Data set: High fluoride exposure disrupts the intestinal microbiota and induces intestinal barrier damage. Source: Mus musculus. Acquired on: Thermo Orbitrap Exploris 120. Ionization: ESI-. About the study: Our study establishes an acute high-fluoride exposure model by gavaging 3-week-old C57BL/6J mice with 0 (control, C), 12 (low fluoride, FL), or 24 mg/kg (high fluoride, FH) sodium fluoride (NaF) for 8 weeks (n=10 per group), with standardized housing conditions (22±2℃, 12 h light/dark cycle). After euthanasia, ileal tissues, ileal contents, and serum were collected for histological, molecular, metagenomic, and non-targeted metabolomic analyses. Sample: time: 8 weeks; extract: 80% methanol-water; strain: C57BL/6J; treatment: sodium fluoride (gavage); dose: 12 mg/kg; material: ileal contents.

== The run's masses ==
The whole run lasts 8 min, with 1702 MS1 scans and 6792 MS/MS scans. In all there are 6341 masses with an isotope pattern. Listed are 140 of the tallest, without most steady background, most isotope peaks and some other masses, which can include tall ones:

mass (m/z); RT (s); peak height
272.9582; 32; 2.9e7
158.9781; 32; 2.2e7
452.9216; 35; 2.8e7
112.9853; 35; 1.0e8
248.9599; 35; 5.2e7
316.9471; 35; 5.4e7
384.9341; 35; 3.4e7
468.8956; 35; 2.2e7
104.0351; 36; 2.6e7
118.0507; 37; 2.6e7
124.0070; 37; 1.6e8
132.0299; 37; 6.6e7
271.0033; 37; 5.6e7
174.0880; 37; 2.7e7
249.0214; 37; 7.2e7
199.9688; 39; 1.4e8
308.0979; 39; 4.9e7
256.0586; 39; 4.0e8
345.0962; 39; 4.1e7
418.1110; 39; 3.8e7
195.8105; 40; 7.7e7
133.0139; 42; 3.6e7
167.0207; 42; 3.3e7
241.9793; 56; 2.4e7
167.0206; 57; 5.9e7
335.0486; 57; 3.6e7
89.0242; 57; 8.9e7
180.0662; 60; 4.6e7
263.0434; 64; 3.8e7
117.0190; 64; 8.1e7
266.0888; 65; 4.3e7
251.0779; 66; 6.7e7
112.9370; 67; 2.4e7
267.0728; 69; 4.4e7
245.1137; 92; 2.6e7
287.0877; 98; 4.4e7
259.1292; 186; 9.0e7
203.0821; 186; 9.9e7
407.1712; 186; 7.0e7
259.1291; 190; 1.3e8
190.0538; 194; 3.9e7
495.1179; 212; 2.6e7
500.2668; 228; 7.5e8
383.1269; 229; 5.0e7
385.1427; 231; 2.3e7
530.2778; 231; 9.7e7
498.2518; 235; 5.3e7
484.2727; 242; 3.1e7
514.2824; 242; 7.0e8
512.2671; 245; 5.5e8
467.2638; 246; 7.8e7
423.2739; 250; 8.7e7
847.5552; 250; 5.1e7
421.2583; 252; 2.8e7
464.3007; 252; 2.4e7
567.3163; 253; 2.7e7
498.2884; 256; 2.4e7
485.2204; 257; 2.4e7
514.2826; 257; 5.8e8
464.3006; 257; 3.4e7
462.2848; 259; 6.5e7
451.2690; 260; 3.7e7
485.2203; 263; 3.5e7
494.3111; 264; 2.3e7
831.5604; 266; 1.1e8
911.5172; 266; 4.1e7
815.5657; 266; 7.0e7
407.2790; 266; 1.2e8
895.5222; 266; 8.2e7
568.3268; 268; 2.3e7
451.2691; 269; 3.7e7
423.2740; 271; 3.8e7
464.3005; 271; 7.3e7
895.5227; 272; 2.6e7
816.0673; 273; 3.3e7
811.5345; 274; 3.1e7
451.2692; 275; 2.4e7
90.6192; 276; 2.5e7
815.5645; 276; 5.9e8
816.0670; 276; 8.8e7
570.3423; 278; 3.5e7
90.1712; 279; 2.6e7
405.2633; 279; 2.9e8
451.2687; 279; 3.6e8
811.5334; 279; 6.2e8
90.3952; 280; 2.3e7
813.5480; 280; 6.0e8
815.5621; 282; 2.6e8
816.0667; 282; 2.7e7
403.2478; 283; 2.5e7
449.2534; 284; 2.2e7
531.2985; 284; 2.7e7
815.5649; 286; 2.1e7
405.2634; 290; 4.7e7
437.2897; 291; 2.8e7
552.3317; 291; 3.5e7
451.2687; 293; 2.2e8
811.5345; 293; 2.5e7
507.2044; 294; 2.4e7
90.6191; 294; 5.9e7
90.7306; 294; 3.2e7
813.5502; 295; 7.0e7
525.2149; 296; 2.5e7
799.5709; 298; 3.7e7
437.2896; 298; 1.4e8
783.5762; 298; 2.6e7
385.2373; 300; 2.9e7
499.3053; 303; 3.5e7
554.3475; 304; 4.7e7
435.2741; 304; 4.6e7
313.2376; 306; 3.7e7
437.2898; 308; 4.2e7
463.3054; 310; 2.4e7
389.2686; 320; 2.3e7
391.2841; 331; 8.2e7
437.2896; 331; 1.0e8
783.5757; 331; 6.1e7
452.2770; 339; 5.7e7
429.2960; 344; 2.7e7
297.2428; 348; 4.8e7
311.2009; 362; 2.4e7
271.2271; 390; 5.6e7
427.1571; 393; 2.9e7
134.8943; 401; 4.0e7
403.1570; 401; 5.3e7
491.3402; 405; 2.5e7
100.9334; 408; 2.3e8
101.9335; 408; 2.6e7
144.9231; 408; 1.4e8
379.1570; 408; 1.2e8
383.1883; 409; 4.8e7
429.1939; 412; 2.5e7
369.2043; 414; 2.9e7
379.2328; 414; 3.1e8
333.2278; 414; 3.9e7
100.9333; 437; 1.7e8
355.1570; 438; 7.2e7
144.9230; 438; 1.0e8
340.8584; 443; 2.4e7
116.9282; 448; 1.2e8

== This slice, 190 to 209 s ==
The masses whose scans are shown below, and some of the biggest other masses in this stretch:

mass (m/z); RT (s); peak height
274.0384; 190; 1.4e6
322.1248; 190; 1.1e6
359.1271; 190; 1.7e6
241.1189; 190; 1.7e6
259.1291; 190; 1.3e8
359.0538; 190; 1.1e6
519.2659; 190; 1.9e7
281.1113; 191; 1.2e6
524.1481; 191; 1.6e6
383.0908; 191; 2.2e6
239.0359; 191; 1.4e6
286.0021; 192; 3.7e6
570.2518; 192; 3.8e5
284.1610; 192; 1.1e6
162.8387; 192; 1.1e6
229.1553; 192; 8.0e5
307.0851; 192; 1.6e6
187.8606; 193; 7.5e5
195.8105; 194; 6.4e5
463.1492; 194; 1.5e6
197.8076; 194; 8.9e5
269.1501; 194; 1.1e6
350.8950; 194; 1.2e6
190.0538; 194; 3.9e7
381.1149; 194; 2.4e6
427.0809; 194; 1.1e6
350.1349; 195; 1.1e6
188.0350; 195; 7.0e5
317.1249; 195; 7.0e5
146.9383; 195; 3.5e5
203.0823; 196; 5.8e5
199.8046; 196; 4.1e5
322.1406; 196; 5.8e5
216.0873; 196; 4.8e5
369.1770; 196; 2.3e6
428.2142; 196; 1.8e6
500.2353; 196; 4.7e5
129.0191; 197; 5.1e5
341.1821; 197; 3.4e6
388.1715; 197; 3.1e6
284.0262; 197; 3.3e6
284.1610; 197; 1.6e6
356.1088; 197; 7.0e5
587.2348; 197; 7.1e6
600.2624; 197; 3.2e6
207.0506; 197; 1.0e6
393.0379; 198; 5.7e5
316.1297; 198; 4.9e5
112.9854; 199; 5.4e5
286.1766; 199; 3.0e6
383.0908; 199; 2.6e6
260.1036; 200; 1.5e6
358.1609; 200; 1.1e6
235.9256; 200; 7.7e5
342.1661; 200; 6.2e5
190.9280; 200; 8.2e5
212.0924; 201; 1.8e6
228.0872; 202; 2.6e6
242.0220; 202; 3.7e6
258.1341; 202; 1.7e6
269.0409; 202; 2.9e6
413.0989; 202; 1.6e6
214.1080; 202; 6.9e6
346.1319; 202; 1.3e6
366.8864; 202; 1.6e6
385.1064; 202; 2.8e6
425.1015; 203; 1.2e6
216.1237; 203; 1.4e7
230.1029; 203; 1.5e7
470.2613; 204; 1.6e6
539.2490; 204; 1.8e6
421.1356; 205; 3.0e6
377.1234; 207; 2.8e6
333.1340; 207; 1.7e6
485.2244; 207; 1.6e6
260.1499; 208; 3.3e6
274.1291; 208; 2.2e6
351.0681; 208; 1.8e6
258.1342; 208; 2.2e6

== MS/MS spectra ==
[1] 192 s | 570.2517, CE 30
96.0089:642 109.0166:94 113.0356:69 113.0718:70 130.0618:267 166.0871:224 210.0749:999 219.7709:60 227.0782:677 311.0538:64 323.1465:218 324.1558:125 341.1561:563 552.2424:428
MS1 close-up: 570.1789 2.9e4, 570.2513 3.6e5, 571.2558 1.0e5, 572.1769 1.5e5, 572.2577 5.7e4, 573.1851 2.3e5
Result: No annotation.

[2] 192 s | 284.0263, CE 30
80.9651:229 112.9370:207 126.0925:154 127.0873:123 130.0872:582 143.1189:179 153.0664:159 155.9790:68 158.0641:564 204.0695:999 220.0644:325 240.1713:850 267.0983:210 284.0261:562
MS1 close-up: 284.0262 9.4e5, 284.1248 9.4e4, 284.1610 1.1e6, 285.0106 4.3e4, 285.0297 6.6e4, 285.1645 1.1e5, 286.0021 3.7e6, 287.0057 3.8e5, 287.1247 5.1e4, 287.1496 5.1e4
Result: C8H14NO6S2-; most likely C8H15NO6S2 as [M-H]-. No structure assigned.
Candidates for C8H15NO6S2 [M-H]-, with the chance of each: 3-methyl-2-[(2-sulfosulfanylacetyl)amino]pentanoic acid, CCC(C)C(NC(=O)CSS(=O)(=O)O)C(=O)O, p=0.14 | not listed, p=0.86

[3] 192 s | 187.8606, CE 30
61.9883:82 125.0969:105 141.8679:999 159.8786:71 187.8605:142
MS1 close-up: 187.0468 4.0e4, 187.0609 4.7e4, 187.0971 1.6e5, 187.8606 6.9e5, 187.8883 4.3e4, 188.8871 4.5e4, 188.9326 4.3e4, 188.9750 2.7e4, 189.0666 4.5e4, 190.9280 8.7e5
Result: Reads as inorganic or metal-containing ion.

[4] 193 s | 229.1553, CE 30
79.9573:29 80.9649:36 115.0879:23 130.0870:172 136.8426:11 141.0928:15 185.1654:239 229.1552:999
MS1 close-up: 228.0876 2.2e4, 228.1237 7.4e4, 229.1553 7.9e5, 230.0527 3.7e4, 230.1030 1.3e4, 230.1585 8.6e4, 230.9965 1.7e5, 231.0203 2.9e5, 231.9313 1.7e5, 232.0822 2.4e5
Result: C11H21N2O3-; most likely C11H22N2O3 as [M-H]-. No structure assigned.
Candidates for C11H22N2O3 [M-H]-, with the chance of each: Valylleucine, CC(C)CC(NC(=O)C(N)C(C)C)C(=O)O, p=0.19 | ValylIsoleucine, CCC(C)C(NC(=O)C(N)C(C)C)C(=O)O, p=0.10 | not listed, p=0.71

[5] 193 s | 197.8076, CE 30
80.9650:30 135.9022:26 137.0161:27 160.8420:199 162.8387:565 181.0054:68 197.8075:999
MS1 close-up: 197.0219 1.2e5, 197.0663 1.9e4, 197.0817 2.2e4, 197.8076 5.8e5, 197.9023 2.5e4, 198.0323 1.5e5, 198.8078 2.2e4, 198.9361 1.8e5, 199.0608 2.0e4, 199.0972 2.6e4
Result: Reads as inorganic or metal-containing ion.

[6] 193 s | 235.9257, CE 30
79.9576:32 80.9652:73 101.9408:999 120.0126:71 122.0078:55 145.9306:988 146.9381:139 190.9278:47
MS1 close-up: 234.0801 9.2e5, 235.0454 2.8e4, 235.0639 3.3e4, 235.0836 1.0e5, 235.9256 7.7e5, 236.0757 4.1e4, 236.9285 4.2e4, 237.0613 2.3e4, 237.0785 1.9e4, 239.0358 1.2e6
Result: Reads as inorganic or metal-containing ion.

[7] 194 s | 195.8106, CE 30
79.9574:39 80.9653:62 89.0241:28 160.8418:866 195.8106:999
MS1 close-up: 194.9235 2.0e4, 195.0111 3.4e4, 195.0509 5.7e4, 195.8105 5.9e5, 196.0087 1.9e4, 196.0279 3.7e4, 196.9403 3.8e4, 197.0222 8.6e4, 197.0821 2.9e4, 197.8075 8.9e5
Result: Reads as inorganic or metal-containing ion.

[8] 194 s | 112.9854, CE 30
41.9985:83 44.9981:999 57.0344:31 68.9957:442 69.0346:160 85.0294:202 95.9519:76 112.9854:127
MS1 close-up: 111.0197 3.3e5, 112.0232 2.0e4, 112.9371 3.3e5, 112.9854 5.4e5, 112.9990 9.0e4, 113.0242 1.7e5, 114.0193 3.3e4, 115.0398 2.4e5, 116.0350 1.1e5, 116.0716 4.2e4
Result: Precursor loses CO2 to 68.9957. C2F3O2-; most likely C2HF3O2 as [M-H]-. No structure assigned. The spectrum may be mixed.

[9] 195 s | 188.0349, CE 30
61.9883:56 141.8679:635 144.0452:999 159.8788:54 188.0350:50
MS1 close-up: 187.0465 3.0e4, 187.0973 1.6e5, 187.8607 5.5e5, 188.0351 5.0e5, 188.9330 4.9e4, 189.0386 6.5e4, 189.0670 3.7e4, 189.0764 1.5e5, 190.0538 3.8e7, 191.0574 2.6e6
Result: Precursor loses CO2 to 144.0452. C10H6NO3-; most likely C10H7NO3 as [M-H]-. No structure assigned. This scan alone may not settle the call. The spectrum may be mixed.
Candidates for C10H7NO3 [M-H]-, with the chance of each: Kynurenic acid, O=C(O)c1cc(=O)c2ccccc2[nH]1, p=0.15 | alpha-cyano-4-hydroxycinnamic acid, N#CC(=Cc1ccc(O)cc1)C(=O)O, p=0.06 | 2-cyano-3-(3-hydroxyphenyl)-2-propenoic acid, N#CC(=Cc1cccc(O)c1)C(=O)O, p=0.03 | not listed, p=0.76

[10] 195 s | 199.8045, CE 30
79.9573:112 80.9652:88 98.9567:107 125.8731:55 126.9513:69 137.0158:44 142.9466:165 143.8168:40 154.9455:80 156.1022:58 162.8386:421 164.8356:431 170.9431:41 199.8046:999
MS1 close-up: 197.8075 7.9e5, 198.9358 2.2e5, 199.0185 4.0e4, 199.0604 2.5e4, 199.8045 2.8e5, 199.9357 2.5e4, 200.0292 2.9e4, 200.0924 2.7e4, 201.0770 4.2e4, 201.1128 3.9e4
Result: Reads as inorganic or metal-containing ion.

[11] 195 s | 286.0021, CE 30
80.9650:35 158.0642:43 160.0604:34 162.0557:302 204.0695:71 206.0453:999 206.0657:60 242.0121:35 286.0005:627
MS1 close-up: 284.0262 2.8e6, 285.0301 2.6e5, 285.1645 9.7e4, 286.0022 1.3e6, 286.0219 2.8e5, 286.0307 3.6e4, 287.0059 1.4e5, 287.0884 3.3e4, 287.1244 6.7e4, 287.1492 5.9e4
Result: C10H8NO7S-; most likely C10H9NO7S as [M-H]-. No structure assigned.

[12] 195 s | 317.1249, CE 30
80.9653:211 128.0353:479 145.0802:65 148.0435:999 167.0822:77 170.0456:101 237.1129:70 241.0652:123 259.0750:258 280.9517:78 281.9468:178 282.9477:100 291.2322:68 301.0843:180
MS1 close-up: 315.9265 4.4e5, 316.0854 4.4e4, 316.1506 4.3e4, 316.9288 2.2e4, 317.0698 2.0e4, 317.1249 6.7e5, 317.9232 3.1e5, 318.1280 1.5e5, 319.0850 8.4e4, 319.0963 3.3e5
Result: Ion formula C15H17N4O4-; adduct and structure open. This scan alone may not settle the call. Some main peaks are unassigned, so the spectrum may be mixed.

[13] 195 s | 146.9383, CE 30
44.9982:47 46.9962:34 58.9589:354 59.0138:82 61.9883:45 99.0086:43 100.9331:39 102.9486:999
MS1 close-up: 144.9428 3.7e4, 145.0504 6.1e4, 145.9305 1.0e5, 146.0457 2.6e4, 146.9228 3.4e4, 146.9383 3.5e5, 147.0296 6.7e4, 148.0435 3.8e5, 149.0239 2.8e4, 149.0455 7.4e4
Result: Likely iron adduct ion: FeC2H3O4-.

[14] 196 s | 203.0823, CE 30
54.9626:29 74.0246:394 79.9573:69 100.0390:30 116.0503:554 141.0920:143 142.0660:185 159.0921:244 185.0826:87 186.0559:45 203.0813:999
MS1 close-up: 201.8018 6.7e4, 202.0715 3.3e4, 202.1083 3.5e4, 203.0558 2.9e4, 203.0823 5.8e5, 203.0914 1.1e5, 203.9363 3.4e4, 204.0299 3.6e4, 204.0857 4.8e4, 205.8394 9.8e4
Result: Ion formula C11H11N2O2-; adduct and structure open. Class: Indoles and derivatives.

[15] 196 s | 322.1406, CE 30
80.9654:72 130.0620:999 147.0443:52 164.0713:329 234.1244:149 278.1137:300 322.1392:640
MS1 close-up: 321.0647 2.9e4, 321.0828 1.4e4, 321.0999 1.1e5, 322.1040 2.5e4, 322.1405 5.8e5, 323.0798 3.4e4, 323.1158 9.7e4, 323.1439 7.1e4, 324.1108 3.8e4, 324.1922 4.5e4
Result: [M-H]- of C15H21N3O5; a weak lead is Gly-Phe-Thr, CC(O)C(NC(=O)C(Cc1ccccc1)NC(=O)CN)C(=O)O or something close to it. This scan alone may not settle the call.
Candidates for C15H21N3O5 [M-H]-, with the chance of each: Gly-Phe-Thr, CC(O)C(NC(=O)C(Cc1ccccc1)NC(=O)CN)C(=O)O, p=0.34 | not listed, p=0.66

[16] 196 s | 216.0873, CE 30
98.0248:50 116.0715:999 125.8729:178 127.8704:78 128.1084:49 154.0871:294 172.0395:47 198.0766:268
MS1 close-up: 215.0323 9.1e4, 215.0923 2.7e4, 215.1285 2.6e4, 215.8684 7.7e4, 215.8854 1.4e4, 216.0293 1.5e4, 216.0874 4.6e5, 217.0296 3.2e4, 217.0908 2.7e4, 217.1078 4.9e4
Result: Precursor loses H2O to 198.0766. Tentatively 2-(3-carboxypropanoylamino)-3-methylbutanoic acid, CC(C)C(NC(=O)CCC(=O)O)C(=O)O (C9H15NO5, [M-H]-).
Candidates for C9H15NO5 [M-H]-, with the chance of each: 2-(3-carboxypropanoylamino)-3-methylbutanoic acid, CC(C)C(NC(=O)CCC(=O)O)C(=O)O, p=0.66 | N-(3-carboxypropanoyl)-norvaline, CCCC(NC(=O)CCC(=O)O)C(=O)O, p=0.08 | not listed, p=0.26

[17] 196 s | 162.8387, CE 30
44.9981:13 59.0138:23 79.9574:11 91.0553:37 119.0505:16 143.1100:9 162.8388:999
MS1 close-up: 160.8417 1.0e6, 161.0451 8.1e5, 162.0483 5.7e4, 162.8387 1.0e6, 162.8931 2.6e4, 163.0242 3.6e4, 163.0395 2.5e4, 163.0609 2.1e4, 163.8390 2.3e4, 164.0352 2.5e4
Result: Unassigned.

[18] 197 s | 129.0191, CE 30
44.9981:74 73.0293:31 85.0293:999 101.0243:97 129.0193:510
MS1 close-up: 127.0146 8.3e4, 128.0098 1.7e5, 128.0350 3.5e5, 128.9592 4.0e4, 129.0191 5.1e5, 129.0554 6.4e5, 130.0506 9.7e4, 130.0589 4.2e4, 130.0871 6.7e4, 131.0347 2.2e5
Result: Assigned ions: 101.0243 C4H5O3-, 85.0293 C4H5O2-. C5H5O4-; most likely C5H6O4 as [M-H]-. No structure assigned.
Candidates for C5H6O4 [M-H]-, with the chance of each: Citraconic acid, CC(=CC(=O)O)C(=O)O, p=0.34 | 2-methyl-3,4-dioxobutanoic acid, CC(C(=O)O)C(=O)C=O, p=0.07 | O=C1CCC(C(=O)O)O1, p=0.04 | 2,5-dioxopentanoic acid, O=CCCC(=O)C(=O)O, p=0.04 | not listed, p=0.51

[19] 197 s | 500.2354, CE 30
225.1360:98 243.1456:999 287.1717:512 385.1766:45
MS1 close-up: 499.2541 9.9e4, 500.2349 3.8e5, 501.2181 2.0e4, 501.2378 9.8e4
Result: C21H34N5O9-; most likely C21H35N5O9 as [M-H]-. No structure assigned. This scan alone may not settle the call.

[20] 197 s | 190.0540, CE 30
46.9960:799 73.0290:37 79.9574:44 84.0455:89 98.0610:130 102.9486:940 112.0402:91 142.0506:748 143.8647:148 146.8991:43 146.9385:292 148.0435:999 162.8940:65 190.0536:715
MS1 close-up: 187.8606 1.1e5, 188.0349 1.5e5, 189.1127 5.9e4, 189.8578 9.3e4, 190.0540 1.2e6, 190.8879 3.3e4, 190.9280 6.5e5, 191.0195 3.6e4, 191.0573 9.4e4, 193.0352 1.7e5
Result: C7H13NO3S, seen as [M-H]-; assigned to N-acetyl-dl-methionine, CSCCC(NC(C)=O)C(=O)O.
Candidates for C7H13NO3S [M-H]-, with the chance of each: N-acetyl-dl-methionine, CSCCC(NC(C)=O)C(=O)O, p=1.00 | not listed, p=0.00

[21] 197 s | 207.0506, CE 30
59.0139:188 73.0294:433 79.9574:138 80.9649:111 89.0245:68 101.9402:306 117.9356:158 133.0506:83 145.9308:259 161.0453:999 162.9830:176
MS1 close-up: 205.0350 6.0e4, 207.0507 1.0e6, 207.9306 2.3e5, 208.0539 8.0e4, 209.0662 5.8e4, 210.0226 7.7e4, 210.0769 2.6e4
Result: Ion formula C7H11O7-; adduct and structure open.

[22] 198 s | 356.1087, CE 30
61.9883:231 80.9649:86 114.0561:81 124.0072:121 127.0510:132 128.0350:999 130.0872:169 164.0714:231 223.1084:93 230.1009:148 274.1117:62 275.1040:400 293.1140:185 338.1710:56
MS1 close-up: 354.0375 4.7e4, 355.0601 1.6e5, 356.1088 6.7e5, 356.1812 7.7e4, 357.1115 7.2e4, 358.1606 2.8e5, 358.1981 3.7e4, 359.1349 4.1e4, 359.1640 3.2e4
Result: Ranked ion formulas (unconfirmed): C14H18N3O8-, score 0.38.

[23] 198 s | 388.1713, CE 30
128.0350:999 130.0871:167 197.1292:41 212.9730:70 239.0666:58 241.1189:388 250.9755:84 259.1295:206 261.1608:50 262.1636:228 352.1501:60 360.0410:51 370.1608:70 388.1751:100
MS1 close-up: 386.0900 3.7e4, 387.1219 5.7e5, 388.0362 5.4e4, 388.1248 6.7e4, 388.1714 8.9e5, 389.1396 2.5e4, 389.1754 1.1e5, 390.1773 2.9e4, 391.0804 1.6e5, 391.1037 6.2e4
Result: Ion formula C16H26N3O8-; adduct and structure open.

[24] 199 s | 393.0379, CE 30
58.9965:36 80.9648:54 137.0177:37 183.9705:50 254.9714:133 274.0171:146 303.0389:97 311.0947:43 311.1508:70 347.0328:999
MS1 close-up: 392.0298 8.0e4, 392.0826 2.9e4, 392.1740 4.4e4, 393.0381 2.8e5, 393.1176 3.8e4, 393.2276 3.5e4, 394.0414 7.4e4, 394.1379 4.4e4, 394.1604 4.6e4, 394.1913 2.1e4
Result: Precursor loses CH2O2 to 347.0328. Ranked ion formulas (unconfirmed): C16H13N2O8S-, score 0.15.

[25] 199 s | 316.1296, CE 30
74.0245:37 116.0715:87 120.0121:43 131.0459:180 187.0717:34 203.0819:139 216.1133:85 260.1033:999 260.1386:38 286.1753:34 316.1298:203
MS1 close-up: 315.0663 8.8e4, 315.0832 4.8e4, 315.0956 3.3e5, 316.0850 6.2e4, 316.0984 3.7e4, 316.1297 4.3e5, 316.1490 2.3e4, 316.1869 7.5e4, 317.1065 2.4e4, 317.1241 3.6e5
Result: Ranked ion formulas (unconfirmed): C16H18N3O4-, score 0.87. The first would be C16H19N3O4 as [M-H]-.

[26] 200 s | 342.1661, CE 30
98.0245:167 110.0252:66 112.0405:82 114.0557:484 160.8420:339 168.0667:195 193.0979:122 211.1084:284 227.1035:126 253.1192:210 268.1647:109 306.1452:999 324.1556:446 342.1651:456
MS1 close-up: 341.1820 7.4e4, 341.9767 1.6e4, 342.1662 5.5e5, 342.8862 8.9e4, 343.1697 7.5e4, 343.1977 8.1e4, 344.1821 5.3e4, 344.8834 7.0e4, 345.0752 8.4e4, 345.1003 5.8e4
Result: C15H24N3O6-; most likely C15H25N3O6 as [M-H]-. No structure assigned.

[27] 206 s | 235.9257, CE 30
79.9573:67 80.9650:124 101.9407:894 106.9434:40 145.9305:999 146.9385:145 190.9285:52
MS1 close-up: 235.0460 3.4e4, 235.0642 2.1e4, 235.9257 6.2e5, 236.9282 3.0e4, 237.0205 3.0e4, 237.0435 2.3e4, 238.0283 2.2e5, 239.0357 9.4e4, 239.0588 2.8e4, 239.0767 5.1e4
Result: Reads as inorganic or metal-containing ion.

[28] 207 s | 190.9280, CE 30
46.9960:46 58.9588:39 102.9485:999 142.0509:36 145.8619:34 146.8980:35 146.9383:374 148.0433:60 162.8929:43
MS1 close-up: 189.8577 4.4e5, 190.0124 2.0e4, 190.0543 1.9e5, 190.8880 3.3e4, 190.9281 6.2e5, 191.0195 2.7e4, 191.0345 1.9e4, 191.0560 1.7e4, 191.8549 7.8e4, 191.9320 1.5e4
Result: Reads as inorganic or metal-containing ion.

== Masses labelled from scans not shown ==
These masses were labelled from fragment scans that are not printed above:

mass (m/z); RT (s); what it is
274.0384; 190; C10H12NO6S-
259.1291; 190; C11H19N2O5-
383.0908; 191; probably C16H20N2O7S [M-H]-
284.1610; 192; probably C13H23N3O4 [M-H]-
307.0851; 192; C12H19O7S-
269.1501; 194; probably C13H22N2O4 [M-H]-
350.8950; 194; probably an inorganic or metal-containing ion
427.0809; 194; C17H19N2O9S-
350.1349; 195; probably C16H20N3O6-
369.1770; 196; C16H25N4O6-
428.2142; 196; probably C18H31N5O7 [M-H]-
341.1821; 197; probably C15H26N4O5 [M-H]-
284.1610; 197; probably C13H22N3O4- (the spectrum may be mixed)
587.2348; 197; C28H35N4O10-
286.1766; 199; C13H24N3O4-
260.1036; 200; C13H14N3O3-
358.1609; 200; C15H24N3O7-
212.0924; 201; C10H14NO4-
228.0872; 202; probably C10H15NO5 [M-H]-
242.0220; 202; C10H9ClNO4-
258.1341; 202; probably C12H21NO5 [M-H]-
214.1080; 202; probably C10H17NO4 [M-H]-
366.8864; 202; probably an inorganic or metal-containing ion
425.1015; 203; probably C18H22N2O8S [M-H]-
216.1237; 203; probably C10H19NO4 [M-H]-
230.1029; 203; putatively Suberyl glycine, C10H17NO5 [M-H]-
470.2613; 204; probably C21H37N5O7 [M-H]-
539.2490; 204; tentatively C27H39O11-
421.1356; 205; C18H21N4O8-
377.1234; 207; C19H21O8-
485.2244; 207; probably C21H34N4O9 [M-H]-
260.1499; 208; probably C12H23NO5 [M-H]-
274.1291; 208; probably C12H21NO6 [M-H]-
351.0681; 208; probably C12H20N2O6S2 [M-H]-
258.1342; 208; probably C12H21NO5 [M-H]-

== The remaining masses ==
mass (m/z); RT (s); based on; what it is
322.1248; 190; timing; probably [M+NO3]- of the molecule that gives 259.1291 (C11H20N2O5)
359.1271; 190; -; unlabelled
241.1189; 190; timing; probably [M-H-H2O]- of the molecule that gives 259.1291 (C11H20N2O5)
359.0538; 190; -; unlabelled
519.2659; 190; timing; probably [2M-H]- of the molecule that gives 259.1291 (C11H20N2O5)
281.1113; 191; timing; probably [M+Na-2H]- of the molecule that gives 259.1291 (C11H20N2O5)
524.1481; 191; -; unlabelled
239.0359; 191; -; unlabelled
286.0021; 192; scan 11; probably C10H9NO7S [M-H]-
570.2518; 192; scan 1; unlabelled
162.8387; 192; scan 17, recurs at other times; unlabelled (perhaps background, or a peak's tail)
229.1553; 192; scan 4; probably C11H22N2O3 [M-H]-
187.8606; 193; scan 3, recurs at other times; probably an inorganic or metal-containing ion (perhaps background, or a peak's tail)
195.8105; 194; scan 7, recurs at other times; probably an inorganic or metal-containing ion (perhaps background, or a peak's tail)
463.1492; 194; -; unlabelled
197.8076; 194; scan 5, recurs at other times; probably an inorganic or metal-containing ion (perhaps background, or a peak's tail)
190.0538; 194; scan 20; N-acetyl-dl-methionine, C7H13NO3S [M-H]-
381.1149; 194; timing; probably [2M-H]- of the molecule that gives 190.0538 (N-acetyl-dl-methionine)
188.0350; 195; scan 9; probably C10H7NO3 [M-H]- (the spectrum may be mixed)
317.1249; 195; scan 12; probably C15H17N4O4- (the spectrum may be mixed)
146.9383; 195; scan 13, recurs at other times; probably an iron adduct ion (perhaps background, or a peak's tail)
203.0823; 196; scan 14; C11H11N2O2-
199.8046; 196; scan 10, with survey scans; probably an isotope peak of 197.8076
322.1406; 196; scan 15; tentatively Gly-Phe-Thr or an isomer, C15H21N3O5 [M-H]-
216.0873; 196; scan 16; tentatively 2-(3-carboxypropanoylamino)-3-methylbutanoic acid, C9H15NO5 [M-H]-
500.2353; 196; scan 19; probably C21H35N5O9 [M-H]-
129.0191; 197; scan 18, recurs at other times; probably C5H6O4 [M-H]- (perhaps background, or a peak's tail)
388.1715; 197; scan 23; C16H26N3O8-
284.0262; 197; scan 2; probably C8H15NO6S2 [M-H]-
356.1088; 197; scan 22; unlabelled
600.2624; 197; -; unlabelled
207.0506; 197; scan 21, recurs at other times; C7H11O7- (perhaps background, or a peak's tail)
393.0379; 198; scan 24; unlabelled
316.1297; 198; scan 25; unlabelled
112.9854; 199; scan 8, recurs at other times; probably C2HF3O2 [M-H]- (the spectrum may be mixed) (perhaps background, or a peak's tail)
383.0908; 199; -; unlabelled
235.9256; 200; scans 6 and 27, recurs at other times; probably an inorganic or metal-containing ion (perhaps background, or a peak's tail)
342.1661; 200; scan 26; probably C15H25N3O6 [M-H]-
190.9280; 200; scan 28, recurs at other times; probably an inorganic or metal-containing ion (perhaps background, or a peak's tail)
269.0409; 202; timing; probably [M+NO3]- of the molecule that gives 242.0220 (C10H9NO4)
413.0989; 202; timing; probably [2M-H]- of the molecule that gives 242.0220 (C10H9NO4)
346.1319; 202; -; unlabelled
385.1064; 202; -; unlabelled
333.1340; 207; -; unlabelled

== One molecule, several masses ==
- At 190 s, 5 masses probably come from one molecule, C11H20N2O5: 259.1291 [M-H]-, 322.1248 [M+NO3]-, 281.1113 [M+Na-2H]-, 241.1189 [M-H-H2O]- and 519.2659 [2M-H]-.
- At 194 s, 2 masses probably come from one molecule, N-acetyl-dl-methionine (C7H13NO3S): 190.0538 [M-H]- and 381.1149 [2M-H]-.
- At 202 s, 3 masses probably come from one molecule, C10H9NO4: 242.0220 [M+Cl]-, 269.0409 [M+NO3]- and 413.0989 [2M-H]-.